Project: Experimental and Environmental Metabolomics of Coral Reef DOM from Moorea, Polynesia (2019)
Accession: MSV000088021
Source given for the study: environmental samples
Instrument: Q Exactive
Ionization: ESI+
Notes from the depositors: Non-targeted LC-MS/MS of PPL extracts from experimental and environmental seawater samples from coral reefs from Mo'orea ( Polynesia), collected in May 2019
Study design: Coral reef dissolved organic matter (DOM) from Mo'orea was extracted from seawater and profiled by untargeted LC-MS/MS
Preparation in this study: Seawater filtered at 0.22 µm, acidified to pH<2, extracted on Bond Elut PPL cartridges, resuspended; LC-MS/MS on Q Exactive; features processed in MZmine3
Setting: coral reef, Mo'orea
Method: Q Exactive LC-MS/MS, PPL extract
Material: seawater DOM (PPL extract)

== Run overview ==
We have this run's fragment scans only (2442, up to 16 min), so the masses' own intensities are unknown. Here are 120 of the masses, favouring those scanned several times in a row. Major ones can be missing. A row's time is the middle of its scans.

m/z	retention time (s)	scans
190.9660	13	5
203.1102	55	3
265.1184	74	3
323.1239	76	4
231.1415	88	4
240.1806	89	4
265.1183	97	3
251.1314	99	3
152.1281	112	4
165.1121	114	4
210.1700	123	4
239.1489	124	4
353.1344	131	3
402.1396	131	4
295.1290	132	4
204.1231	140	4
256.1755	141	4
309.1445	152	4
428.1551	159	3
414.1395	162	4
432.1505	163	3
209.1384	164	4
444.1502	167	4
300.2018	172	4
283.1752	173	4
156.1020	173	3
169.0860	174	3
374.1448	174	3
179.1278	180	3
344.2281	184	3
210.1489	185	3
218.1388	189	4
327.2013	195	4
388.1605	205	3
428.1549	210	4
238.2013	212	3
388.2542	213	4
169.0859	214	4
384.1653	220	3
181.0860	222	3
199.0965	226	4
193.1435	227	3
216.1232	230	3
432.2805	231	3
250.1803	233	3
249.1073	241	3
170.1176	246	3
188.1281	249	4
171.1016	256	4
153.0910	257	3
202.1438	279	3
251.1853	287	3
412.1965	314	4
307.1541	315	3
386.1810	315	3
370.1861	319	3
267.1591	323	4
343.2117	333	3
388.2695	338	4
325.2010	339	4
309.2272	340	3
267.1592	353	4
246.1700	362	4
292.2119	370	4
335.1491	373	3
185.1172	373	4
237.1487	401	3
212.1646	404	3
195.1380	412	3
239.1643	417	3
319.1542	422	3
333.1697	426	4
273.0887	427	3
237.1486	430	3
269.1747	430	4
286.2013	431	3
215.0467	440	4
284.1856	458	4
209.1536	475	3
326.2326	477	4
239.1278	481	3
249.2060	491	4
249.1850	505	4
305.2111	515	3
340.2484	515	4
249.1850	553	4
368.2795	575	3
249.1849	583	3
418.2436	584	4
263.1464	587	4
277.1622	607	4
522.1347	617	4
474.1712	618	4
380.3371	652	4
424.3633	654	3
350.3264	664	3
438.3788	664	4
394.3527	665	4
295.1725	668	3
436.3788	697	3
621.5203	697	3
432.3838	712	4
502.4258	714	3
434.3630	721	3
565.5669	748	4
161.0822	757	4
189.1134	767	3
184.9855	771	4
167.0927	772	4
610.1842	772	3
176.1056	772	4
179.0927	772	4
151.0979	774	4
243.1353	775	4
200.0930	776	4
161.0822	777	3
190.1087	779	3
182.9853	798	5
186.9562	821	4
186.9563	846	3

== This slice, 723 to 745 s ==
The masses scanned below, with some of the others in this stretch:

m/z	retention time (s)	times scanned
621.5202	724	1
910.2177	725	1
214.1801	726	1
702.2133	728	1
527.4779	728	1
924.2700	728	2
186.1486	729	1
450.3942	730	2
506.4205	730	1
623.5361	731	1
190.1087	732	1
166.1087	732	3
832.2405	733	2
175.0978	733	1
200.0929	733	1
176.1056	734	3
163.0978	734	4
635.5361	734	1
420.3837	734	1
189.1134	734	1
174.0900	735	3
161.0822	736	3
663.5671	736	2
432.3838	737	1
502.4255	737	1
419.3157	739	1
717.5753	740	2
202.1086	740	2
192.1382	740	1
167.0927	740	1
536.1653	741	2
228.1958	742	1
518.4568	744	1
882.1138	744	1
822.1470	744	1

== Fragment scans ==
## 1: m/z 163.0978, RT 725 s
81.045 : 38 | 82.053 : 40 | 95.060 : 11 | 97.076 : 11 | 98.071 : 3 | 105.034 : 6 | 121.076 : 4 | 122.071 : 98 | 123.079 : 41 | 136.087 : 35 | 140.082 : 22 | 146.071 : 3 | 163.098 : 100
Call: Composition C8H11N4+; not identified further. (p = 1.00).
Peak formulas, by exact mass: 81.045 C4H5N2+ (loss of C4H6N2); 95.060 C5H7N2+ (loss of C3H4N2); 97.076 C5H9N2+ (loss of C3H2N2); 122.071 C6H8N3+ (loss of C2H3N); 123.079 C6H9N3+•; 136.087 C7H10N3+ (loss of HCN); 163.098 C8H11N4+ (precursor)

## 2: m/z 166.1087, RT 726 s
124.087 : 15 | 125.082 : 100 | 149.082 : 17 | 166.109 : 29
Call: Composition C7H12N5+; not identified further. (p = 1.00).
Peak formulas, by exact mass: 124.087 C6H10N3+ (loss of CH2N2); 125.082 C5H9N4+ (loss of C2H3N); 149.082 C7H9N4+ (loss of NH3); 166.109 C7H12N5+ (precursor)

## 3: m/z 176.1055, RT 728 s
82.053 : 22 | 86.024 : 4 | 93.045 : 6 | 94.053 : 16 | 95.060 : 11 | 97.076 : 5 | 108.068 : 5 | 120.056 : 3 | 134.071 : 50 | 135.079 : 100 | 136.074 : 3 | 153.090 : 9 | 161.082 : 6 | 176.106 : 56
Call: Low-mass fragments fit 161.082 C8H9N4+, 134.071 C7H8N3+.

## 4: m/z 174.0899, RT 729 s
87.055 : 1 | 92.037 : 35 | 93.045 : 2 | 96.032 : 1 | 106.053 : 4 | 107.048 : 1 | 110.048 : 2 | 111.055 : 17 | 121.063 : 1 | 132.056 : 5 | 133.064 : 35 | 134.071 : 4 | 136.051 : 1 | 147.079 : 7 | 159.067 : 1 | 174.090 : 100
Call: Losses from the precursor: HCN to 147.079. Low-mass fragments fit 134.071 C7H8N3+, 132.056 C7H6N3+.

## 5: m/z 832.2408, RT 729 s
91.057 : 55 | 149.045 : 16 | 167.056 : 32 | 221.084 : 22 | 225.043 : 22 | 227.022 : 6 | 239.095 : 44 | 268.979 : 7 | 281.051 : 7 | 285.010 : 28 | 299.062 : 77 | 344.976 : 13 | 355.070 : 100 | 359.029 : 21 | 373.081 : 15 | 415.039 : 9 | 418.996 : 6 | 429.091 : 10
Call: Reads as siloxane background ion. (p = 0.95)

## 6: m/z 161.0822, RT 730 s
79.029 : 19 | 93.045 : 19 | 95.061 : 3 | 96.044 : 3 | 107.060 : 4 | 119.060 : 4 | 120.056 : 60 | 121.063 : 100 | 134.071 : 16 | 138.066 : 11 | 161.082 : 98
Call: Composition C8H9N4+; not identified further. (p = 1.00).
Peak formulas, by exact mass: 79.029 C4H3N2+ (loss of C4H6N2); 93.045 C5H5N2+ (loss of C3H4N2); 120.056 C6H6N3+ (loss of C2H3N); 121.063 C6H7N3+•; 134.071 C7H8N3+ (loss of HCN); 161.082 C8H9N4+ (precursor)

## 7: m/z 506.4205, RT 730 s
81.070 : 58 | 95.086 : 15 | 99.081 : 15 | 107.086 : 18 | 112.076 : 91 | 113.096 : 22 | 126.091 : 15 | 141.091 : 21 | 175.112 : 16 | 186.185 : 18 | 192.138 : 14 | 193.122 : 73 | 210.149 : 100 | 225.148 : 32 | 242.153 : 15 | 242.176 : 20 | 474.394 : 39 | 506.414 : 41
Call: Tentative composition C31H56NO4+. (p = 0.86).
Peak formulas, by exact mass: 81.070 C6H9+; 95.086 C7H11+; 99.081 C6H11O+; 107.086 C8H11+; 112.076 C6H10NO+; 113.096 C7H13O+; 126.091 C7H12NO+; 141.091 C8H13O2+; 175.112 C12H15O+; 186.185 C11H24NO+; 192.138 C12H18NO+; 193.122 C12H17O2+; 210.149 C12H20NO2+; 225.148 C13H21O3+; 242.153 C16H20NO+; 242.176 C13H24NO3+; 474.394 C30H52NO3+ (loss of CH4O)

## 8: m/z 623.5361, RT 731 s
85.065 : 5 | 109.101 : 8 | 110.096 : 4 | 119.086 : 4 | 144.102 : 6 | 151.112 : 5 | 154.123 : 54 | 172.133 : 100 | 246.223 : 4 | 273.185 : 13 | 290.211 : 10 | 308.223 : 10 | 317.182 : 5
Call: Tentative formulas, best first: C37H71N2O5+ 0.81. Assuming C37H71N2O5+: assigned ions: 308.223 C18H30NO3+, 290.211 C18H28NO2+, 273.185 C18H25O2+, 172.133 C9H18NO2+, 154.123 C9H16NO+, 151.112 C10H15O+, 144.102 C7H14NO2+, 119.086 C9H11+, 110.096 C7H12N+, 109.101 C8H13+, 85.065 C5H9O+.

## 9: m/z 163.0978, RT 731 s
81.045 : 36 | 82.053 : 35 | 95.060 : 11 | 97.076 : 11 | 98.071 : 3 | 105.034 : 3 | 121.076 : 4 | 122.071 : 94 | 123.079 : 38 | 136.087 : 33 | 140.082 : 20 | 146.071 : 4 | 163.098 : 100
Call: Composition C8H11N4+; not identified further. (p = 1.00).
Peak formulas, by exact mass: 81.045 C4H5N2+ (loss of C4H6N2); 95.060 C5H7N2+ (loss of C3H4N2); 97.076 C5H9N2+ (loss of C3H2N2); 121.076 C7H9N2+ (loss of CH2N2); 122.071 C6H8N3+ (loss of C2H3N); 123.079 C6H9N3+•; 136.087 C7H10N3+ (loss of HCN); 163.098 C8H11N4+ (precursor)

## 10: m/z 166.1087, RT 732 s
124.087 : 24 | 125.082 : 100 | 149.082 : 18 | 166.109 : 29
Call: Composition C7H12N5+; not identified further. (p = 1.00).
Peak formulas, by exact mass: 124.087 C6H10N3+ (loss of CH2N2); 125.082 C5H9N4+ (loss of C2H3N); 149.082 C7H9N4+ (loss of NH3); 166.109 C7H12N5+ (precursor)

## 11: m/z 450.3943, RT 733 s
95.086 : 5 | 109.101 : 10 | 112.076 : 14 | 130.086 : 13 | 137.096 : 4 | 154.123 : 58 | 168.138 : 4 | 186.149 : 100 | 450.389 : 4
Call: Composition C28H52NO3+; not identified further. (p = 1.00). Class: Fatty Acyls.
Peak formulas, by exact mass: 95.086 C7H11+; 109.101 C8H13+; 112.076 C6H10NO+; 130.086 C6H12NO2+; 137.096 C9H13O+; 154.123 C9H16NO+; 168.138 C10H18NO+; 186.149 C10H20NO2+; 450.389 C28H52NO3+ (precursor)

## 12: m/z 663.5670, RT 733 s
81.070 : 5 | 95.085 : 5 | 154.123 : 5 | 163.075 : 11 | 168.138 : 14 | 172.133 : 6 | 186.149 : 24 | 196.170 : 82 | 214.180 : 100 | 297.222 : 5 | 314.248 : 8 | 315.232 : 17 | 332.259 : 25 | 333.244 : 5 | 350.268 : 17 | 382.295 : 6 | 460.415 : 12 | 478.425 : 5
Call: Tentative formulas, best first: C40H75N2O5+ 0.77. Assuming C40H75N2O5+: fragment formulas: 478.425 C30H56NO3+, 460.415 C30H54NO2+, 382.295 C22H40NO4+, 350.268 C21H36NO3+, 332.259 C21H34NO2+, 315.232 C21H31O2+, 314.248 C21H32NO+, 297.222 C21H29O+, 214.180 C12H24NO2+, 196.170 C12H22NO+, 186.149 C10H20NO2+, 172.133 C9H18NO2+, 168.138 C10H18NO+, 163.075 C10H11O2+, 154.123 C9H16NO+, 95.085 C7H11+, 81.070 C6H9+.

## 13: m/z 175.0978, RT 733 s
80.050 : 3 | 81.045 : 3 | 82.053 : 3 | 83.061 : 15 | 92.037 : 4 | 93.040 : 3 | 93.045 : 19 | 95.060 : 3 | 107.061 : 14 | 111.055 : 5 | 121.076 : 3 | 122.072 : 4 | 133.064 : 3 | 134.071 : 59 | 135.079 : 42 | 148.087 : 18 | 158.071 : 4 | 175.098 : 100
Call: Composition C9H11N4+; not identified further. (p = 0.97).
Peak formulas, by exact mass: 80.050 C5H6N+ (loss of C4H5N3); 81.045 C4H5N2+ (loss of C5H6N2); 83.061 C4H7N2+ (loss of C5H4N2); 93.045 C5H5N2+ (loss of C4H6N2); 95.060 C5H7N2+ (loss of C4H4N2); 107.061 C6H7N2+ (loss of C3H4N2); 121.076 C7H9N2+ (loss of C2H2N2); 122.072 C6H8N3+ (loss of C3H3N); 134.071 C7H8N3+ (loss of C2H3N); 135.079 C7H9N3+•; 148.087 C8H10N3+ (loss of HCN); 158.071 C9H8N3+ (loss of NH3); 175.098 C9H11N4+ (precursor)

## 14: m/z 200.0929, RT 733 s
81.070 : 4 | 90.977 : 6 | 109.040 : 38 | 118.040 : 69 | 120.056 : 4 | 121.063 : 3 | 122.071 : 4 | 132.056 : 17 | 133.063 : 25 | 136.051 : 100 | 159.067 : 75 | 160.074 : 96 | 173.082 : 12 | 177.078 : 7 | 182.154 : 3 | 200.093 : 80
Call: Composition C10H10N5+; not identified further. (p = 0.93).
Peak formulas, by exact mass: 118.040 C6H4N3+ (loss of C4H6N2); 122.071 C6H8N3+ (loss of C4H2N2); 132.056 C7H6N3+ (loss of C3H4N2); 133.063 C7H7N3+•; 159.067 C8H7N4+ (loss of C2H3N); 160.074 C8H8N4+•; 173.082 C9H9N4+ (loss of HCN); 200.093 C10H10N5+ (precursor)

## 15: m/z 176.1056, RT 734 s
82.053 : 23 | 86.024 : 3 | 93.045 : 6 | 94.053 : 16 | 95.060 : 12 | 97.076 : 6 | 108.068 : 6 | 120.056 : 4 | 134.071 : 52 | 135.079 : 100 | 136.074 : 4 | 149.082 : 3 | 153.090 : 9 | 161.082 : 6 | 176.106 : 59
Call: Low-mass fragments fit 161.082 C8H9N4+, 134.071 C7H8N3+.

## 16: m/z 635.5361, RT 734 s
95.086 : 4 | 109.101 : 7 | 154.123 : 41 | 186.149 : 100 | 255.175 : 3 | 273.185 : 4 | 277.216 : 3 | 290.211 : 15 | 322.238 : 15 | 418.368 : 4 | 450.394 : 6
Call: Tentative formulas, best first: C38H71N2O5+ 0.77. Assuming C38H71N2O5+: assigned product ions: 450.394 C28H52NO3+, 322.238 C19H32NO3+, 290.211 C18H28NO2+, 273.185 C18H25O2+, 186.149 C10H20NO2+, 154.123 C9H16NO+, 109.101 C8H13+.

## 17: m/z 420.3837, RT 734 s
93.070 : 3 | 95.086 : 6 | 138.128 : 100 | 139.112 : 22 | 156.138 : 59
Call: Composition C27H50NO2+; not identified further. (p = 0.97).
Peak formulas, by exact mass: 95.086 C7H11+; 138.128 C9H16N+; 139.112 C9H15O+; 156.138 C9H18NO+

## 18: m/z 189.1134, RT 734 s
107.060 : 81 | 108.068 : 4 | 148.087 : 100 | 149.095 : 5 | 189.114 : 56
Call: Composition C10H13N4+; not identified further. (p = 0.99).
Peak formulas, by exact mass: 107.060 C6H7N2+ (loss of C4H6N2); 148.087 C8H10N3+ (loss of C2H3N); 189.114 C10H13N4+ (precursor)

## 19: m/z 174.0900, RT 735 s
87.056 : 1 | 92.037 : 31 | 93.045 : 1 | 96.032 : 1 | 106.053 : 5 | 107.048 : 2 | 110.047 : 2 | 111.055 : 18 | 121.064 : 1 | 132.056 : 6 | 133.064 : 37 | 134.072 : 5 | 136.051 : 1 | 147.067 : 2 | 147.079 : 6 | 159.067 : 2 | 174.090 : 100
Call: Losses from the precursor: HCN to 147.079. Low-mass fragments fit 147.067 C7H7N4+, 134.072 C7H8N3+, 132.056 C7H6N3+.

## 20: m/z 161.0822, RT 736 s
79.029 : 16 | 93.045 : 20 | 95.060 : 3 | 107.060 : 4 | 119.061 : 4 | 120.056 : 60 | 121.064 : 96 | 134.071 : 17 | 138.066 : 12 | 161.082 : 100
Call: Composition C8H9N4+; not identified further. (p = 1.00).
Peak formulas, by exact mass: 79.029 C4H3N2+ (loss of C4H6N2); 93.045 C5H5N2+ (loss of C3H4N2); 119.061 C7H7N2+ (loss of CH2N2); 120.056 C6H6N3+ (loss of C2H3N); 121.064 C6H7N3+•; 134.071 C7H8N3+ (loss of HCN); 161.082 C8H9N4+ (precursor)

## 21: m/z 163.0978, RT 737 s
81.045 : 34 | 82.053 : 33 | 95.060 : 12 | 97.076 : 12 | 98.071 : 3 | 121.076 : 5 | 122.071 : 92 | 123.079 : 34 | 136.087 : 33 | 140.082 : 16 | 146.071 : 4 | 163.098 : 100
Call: Composition C8H11N4+; not identified further. (p = 1.00).
Peak formulas, by exact mass: 81.045 C4H5N2+ (loss of C4H6N2); 95.060 C5H7N2+ (loss of C3H4N2); 97.076 C5H9N2+ (loss of C3H2N2); 121.076 C7H9N2+ (loss of CH2N2); 122.071 C6H8N3+ (loss of C2H3N); 123.079 C6H9N3+•; 136.087 C7H10N3+ (loss of HCN); 146.071 C8H8N3+ (loss of NH3); 163.098 C8H11N4+ (precursor)

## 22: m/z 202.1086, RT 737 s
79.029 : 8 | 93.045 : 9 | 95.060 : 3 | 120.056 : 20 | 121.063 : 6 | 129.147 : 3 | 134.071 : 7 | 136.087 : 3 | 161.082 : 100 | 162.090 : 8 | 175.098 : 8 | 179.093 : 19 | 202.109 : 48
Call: Composition C10H12N5+; not identified further. (p = 0.99).
Peak formulas, by exact mass: 79.029 C4H3N2+; 93.045 C5H5N2+; 120.056 C6H6N3+ (loss of C4H6N2); 134.071 C7H8N3+ (loss of C3H4N2); 161.082 C8H9N4+ (loss of C2H3N); 175.098 C9H11N4+ (loss of HCN); 202.109 C10H12N5+ (precursor)

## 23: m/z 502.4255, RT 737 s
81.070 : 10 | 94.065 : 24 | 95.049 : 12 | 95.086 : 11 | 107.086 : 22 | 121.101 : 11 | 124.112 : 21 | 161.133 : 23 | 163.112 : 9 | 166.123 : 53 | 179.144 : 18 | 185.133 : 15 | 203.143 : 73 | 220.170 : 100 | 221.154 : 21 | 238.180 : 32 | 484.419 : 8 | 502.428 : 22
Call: Composition C32H56NO3+; not identified further. (p = 0.98).
Peak formulas, by exact mass: 81.070 C6H9+; 94.065 C6H8N+; 95.049 C6H7O+; 95.086 C7H11+; 107.086 C8H11+; 121.101 C9H13+; 124.112 C8H14N+; 161.133 C12H17+; 163.112 C11H15O+; 166.123 C10H16NO+; 179.144 C12H19O+; 185.133 C14H17+; 203.143 C14H19O+; 220.170 C14H22NO+; 221.154 C14H21O2+; 238.180 C14H24NO2+; 502.428 C32H56NO3+ (precursor)

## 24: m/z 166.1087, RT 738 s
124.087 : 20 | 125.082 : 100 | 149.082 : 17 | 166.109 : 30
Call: Composition C7H12N5+; not identified further. (p = 1.00).
Peak formulas, by exact mass: 124.087 C6H10N3+ (loss of CH2N2); 125.082 C5H9N4+ (loss of C2H3N); 149.082 C7H9N4+ (loss of NH3); 166.109 C7H12N5+ (precursor)

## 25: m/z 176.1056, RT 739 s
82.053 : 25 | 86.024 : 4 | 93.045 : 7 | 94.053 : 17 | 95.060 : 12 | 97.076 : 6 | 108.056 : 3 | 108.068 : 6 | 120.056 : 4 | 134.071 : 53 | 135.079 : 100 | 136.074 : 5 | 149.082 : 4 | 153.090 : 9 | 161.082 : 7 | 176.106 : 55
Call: Low-mass fragments fit 161.082 C8H9N4+, 134.071 C7H8N3+.

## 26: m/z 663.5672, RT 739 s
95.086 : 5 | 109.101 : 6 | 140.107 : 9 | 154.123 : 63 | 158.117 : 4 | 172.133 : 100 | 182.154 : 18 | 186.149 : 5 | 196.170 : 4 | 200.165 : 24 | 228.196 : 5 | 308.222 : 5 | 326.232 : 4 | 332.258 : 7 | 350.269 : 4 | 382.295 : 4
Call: Tentative formulas, best first: C40H75N2O5+ 0.78. Assuming C40H75N2O5+: assigned product ions: 350.269 C21H36NO3+, 332.258 C21H34NO2+, 308.222 C18H30NO3+, 228.196 C13H26NO2+, 200.165 C11H22NO2+, 196.170 C12H22NO+, 186.149 C10H20NO2+, 182.154 C11H20NO+, 172.133 C9H18NO2+, 158.117 C8H16NO2+, 154.123 C9H16NO+, 140.107 C8H14NO+, 109.101 C8H13+, 95.086 C7H11+.

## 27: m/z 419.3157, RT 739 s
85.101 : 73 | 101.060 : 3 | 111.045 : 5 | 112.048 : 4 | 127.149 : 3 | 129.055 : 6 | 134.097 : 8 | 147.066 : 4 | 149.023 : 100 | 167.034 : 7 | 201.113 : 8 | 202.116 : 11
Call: Composition C26H43O4+; not identified further. (p = 1.00).
Peak formulas, by exact mass: 85.101 C6H13+; 111.045 C6H7O2+; 129.055 C6H9O3+; 149.023 C8H5O3+; 167.034 C8H7O4+; 201.113 C10H17O4+

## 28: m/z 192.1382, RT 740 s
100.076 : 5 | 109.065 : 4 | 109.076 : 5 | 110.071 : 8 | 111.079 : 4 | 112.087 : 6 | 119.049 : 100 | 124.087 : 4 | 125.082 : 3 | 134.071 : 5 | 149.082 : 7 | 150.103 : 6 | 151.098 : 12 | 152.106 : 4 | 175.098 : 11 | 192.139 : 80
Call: Composition C12H18NO+; not identified further. (p = 1.00).
Peak formulas, by exact mass: 100.076 C5H10NO+ (loss of C7H8); 119.049 C8H7O+ (loss of C4H11N); 192.139 C12H18NO+ (precursor)

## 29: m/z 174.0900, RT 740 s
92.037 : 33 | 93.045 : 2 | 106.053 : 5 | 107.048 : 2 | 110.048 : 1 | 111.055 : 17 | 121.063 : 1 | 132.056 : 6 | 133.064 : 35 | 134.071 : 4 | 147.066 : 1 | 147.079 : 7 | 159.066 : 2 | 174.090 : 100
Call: Losses from the precursor: HCN to 147.079. Low-mass fragments fit 159.066 C8H7N4+, 134.071 C7H8N3+, 132.056 C7H6N3+.

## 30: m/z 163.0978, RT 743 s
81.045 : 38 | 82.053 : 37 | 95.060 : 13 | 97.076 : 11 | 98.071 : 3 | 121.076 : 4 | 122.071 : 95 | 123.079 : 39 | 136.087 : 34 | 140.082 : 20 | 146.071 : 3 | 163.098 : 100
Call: Composition C8H11N4+; not identified further. (p = 1.00).
Peak formulas, by exact mass: 81.045 C4H5N2+ (loss of C4H6N2); 95.060 C5H7N2+ (loss of C3H4N2); 97.076 C5H9N2+ (loss of C3H2N2); 121.076 C7H9N2+ (loss of CH2N2); 122.071 C6H8N3+ (loss of C2H3N); 123.079 C6H9N3+•; 136.087 C7H10N3+ (loss of HCN); 163.098 C8H11N4+ (precursor)

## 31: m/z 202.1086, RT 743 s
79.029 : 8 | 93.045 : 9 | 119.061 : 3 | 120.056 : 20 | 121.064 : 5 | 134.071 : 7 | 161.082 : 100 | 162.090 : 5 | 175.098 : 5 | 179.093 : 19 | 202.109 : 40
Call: Composition C10H12N5+; not identified further. (p = 1.00).
Peak formulas, by exact mass: 79.029 C4H3N2+; 93.045 C5H5N2+; 120.056 C6H6N3+ (loss of C4H6N2); 134.071 C7H8N3+ (loss of C3H4N2); 161.082 C8H9N4+ (loss of C2H3N); 175.098 C9H11N4+ (loss of HCN); 202.109 C10H12N5+ (precursor)

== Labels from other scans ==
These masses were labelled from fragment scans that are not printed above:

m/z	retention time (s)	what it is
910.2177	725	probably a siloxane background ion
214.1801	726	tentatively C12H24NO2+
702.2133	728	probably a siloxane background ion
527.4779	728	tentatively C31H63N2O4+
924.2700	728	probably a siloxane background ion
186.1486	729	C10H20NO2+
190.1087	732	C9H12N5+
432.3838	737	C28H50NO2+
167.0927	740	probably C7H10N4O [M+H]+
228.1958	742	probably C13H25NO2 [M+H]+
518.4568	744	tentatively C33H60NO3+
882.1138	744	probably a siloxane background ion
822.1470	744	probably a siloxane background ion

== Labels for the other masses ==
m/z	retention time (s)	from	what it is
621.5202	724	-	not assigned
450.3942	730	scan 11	C28H52NO3+
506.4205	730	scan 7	tentatively C31H56NO4+
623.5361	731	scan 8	not assigned
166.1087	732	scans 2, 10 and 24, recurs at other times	C7H12N5+ (perhaps background, or a peak's tail)
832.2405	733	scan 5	probably a siloxane background ion
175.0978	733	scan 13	C9H11N4+
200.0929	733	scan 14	C10H10N5+
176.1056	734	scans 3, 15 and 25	not assigned
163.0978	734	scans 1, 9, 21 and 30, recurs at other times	C8H11N4+ (perhaps background, or a peak's tail)
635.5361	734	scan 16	not assigned
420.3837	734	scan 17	C27H50NO2+
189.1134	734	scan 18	C10H13N4+
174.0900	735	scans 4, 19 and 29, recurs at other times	not assigned (perhaps background, or a peak's tail)
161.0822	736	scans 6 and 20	C8H9N4+
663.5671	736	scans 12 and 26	not assigned
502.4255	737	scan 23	C32H56NO3+
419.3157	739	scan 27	C26H43O4+
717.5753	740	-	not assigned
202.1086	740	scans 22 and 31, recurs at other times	C10H12N5+ (perhaps background, or a peak's tail)
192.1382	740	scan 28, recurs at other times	C12H18NO+ (perhaps background, or a peak's tail)
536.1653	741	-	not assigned